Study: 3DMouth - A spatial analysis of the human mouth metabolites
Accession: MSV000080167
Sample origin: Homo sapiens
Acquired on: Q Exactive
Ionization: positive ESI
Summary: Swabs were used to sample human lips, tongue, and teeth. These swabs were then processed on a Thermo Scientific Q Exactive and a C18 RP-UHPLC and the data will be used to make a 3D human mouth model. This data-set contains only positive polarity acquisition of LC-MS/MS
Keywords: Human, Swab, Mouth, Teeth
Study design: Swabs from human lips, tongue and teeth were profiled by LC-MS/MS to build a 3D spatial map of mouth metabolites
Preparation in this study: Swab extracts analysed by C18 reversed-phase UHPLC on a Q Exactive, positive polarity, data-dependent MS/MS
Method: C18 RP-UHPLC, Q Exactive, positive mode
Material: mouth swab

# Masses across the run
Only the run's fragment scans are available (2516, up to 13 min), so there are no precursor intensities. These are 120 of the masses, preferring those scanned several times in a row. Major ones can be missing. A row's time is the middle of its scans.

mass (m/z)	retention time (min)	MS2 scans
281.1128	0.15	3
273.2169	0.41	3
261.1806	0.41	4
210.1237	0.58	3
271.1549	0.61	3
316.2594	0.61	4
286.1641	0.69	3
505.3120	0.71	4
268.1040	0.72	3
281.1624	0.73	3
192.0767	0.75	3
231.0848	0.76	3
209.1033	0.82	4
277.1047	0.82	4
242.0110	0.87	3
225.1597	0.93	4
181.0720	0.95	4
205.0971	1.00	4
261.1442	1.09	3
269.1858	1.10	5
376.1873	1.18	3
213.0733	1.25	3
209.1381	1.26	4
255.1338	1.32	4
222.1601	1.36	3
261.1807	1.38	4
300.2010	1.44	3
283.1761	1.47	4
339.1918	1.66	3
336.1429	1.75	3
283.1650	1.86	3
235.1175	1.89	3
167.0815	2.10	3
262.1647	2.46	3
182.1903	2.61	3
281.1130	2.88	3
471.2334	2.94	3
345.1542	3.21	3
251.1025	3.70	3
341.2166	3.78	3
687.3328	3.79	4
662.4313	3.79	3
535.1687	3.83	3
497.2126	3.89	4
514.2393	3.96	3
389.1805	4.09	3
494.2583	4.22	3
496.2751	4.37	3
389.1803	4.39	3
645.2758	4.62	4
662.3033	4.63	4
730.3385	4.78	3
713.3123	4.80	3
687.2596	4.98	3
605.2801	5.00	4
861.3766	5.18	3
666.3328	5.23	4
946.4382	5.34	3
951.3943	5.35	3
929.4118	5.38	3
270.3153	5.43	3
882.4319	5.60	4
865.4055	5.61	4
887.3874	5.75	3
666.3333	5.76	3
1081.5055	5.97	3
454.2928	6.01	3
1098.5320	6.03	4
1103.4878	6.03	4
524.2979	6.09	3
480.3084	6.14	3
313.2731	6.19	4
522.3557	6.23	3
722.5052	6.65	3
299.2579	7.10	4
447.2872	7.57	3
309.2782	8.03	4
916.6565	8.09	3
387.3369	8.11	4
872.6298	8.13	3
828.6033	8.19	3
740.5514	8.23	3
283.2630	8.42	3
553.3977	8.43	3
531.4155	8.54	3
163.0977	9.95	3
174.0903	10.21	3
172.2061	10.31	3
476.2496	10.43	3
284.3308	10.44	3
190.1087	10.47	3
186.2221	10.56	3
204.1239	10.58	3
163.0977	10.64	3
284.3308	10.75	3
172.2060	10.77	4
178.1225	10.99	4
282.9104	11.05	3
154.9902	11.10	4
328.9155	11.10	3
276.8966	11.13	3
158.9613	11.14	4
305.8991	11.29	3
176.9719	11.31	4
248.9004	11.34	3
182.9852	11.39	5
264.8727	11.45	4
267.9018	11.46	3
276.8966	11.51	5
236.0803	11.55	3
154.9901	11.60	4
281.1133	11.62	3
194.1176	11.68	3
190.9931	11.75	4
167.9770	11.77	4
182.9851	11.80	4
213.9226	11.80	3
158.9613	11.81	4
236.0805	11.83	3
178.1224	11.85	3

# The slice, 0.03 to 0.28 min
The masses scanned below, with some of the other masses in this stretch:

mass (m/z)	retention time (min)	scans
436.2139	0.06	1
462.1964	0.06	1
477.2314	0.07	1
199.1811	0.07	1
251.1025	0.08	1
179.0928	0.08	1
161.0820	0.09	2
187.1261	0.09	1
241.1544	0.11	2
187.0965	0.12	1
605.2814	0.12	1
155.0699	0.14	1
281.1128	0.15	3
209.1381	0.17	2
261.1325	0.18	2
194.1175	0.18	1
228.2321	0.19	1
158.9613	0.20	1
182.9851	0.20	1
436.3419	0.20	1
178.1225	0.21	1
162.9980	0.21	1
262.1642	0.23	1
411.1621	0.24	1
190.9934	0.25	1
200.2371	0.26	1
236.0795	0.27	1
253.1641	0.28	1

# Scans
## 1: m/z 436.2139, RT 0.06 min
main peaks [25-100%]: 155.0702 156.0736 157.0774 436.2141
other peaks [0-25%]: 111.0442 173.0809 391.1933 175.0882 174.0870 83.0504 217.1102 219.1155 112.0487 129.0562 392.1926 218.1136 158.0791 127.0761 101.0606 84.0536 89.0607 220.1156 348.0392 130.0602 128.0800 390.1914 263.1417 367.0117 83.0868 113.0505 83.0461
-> Likely magnesium adduct ion: MgC16H34N3O9+. Estimated probability 0.76.

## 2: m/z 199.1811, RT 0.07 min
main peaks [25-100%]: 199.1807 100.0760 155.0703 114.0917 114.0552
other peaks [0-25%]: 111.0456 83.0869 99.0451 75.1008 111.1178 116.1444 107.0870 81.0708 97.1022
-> Best ion formula, uncertain: C11H23N2O+. A better scan would help confirm this. Estimated probability 0.68.
Peak formulas, by exact mass: 81.0708 = C6H9+; 97.1022 = C7H13+; 100.0760 = C5H10NO+; 111.1178 = C8H15+; 114.0917 = C6H12NO+; 116.1444 = C7H18N+; 199.1807 = C11H23N2O+ (precursor)

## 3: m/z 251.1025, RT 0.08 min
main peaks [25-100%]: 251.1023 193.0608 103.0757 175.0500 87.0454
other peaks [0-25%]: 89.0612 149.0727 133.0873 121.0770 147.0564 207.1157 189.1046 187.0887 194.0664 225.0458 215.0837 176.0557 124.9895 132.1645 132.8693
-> Formula candidates: C12H15N2O4+ 0.34. Fragments with one fitting formula: 103.0757 C5H11O2+.

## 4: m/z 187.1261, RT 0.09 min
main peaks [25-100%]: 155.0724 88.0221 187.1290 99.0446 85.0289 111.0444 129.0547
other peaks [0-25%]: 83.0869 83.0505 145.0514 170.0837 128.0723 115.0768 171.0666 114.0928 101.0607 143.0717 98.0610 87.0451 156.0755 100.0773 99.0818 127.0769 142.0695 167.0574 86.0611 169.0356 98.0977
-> Likely inorganic or metal-containing ion. A better scan would help confirm this. Estimated probability 0.78.

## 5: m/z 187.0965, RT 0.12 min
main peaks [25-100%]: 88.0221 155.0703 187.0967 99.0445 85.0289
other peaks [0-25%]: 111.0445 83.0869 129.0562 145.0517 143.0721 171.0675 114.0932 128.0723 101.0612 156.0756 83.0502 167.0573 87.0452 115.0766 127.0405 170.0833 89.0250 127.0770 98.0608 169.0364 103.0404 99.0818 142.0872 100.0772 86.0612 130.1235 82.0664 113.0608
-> Likely inorganic or metal-containing ion. A better scan would help confirm this. Estimated probability 0.78.

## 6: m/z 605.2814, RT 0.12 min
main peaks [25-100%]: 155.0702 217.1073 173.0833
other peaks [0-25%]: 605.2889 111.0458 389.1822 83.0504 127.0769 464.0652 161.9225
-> Best ion formula, uncertain: C28H45O14+. Estimated probability 0.75.
Peak formulas, by exact mass: 217.1073 = C10H17O5+; 389.1822 = C18H29O9+; 605.2889 = C28H45O14+ (precursor)

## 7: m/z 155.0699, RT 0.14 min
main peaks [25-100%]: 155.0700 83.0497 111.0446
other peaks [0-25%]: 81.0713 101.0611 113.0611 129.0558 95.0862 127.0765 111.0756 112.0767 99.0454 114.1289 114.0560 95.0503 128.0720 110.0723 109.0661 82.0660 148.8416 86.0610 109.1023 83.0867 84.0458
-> Ion formula C8H11O3+; adduct and structure open. A better scan would help confirm this.

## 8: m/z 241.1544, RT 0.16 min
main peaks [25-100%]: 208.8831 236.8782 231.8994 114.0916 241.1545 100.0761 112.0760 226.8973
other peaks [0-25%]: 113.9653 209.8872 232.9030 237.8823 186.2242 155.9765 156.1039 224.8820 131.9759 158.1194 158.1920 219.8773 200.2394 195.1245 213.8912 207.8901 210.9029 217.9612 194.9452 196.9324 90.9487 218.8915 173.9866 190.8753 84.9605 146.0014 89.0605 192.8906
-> Best ion formula, uncertain: C12H21N2O3+. A better scan would help confirm this. Some main peaks are unassigned, so the spectrum may be mixed.

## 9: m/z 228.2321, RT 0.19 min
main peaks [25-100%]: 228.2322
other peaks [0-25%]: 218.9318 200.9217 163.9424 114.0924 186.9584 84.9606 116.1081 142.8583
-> Likely inorganic or metal-containing ion. Estimated probability 0.80.

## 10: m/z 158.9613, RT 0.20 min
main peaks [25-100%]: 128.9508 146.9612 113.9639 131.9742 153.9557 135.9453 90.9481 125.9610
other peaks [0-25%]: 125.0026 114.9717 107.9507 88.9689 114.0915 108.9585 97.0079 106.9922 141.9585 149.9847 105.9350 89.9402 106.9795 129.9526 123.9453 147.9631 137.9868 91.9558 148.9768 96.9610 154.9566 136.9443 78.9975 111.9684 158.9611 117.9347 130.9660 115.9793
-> Likely salt cluster ion. Estimated probability 0.80.

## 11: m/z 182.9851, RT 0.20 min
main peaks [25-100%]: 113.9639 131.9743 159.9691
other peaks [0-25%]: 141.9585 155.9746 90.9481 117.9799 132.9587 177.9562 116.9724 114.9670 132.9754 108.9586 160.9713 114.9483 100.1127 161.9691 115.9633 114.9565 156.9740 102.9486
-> Likely inorganic or metal-containing ion. Estimated probability 0.80.

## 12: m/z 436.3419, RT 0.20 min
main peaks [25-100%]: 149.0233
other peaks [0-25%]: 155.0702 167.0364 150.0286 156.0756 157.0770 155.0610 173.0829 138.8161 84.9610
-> Ion C26H46NO4+, likely [M+NH4]+ of C26H42O4; structure open. A better scan would help confirm this. Estimated probability 0.78.
Structure candidates for C26H42O4 [M+NH4]+, most likely first: Dinonyl phthalate, CCCCCCCCCOC(=O)c1ccccc1C(=O)OCCCCCCCCC (7%); dinonan-2-yl benzene-1,3-dicarboxylate, CCCCCCCC(C)OC(=O)c1cccc(C(=O)OC(C)CCCCCCC)c1 (3%); none of these (90%)
Peak formulas, by exact mass: 149.0233 = C8H5O3+

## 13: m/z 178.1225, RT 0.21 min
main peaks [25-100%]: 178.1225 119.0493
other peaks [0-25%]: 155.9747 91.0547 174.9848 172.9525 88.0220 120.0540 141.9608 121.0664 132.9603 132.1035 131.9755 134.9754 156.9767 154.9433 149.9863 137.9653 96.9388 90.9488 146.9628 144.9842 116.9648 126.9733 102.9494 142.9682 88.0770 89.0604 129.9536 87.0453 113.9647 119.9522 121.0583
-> Best ion formula, uncertain: C11H16NO+. Estimated probability 0.87.
Peak formulas, by exact mass: 91.0547 = C7H7+; 119.0493 = C8H7O+; 178.1225 = C11H16NO+ (precursor)

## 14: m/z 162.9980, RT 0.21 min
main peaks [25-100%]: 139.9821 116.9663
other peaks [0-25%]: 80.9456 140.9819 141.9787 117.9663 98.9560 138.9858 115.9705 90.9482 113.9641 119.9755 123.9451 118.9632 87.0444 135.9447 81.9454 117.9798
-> Likely inorganic or metal-containing ion. Estimated probability 0.80.

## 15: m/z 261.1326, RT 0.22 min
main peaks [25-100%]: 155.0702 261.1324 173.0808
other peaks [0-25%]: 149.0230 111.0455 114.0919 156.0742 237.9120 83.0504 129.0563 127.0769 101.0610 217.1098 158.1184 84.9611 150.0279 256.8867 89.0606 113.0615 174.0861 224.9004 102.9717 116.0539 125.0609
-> Likely magnesium adduct ion: MgC12H19N3O2+. Estimated probability 0.65.

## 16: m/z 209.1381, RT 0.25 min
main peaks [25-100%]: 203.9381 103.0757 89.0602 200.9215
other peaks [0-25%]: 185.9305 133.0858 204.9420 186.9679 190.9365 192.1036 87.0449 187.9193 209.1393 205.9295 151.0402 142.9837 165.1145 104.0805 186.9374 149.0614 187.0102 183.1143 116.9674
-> Ion formula C9H21O5+; adduct and structure open. Some main peaks are unassigned, so the spectrum may be mixed.

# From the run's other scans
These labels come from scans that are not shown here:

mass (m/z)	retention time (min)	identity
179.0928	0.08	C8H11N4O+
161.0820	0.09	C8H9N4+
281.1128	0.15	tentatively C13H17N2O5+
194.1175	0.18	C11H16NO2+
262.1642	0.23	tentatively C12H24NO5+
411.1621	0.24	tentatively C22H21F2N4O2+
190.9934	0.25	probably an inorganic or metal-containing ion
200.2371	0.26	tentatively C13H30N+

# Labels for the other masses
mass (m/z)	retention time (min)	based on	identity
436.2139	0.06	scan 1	probably a magnesium adduct ion
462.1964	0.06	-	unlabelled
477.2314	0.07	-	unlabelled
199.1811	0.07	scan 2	tentatively C11H23N2O+
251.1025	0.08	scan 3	unlabelled
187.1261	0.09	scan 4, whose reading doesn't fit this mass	unlabelled
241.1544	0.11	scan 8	tentatively C12H21N2O3+ (the spectrum may be mixed)
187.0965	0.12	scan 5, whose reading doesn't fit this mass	unlabelled
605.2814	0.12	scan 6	tentatively C28H45O14+
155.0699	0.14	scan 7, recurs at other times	probably C8H11O3+ (perhaps background, or a peak's tail)
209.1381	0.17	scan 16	probably C9H21O5+ (the spectrum may be mixed)
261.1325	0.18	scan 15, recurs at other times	probably a magnesium adduct ion (perhaps background, or a peak's tail)
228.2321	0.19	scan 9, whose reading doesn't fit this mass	unlabelled
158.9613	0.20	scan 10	probably a salt cluster ion
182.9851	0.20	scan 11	probably an inorganic or metal-containing ion
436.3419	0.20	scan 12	probably C26H42O4 [M+NH4]+
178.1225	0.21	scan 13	tentatively C11H16NO+
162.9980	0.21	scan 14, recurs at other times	probably an inorganic or metal-containing ion (perhaps background, or a peak's tail)
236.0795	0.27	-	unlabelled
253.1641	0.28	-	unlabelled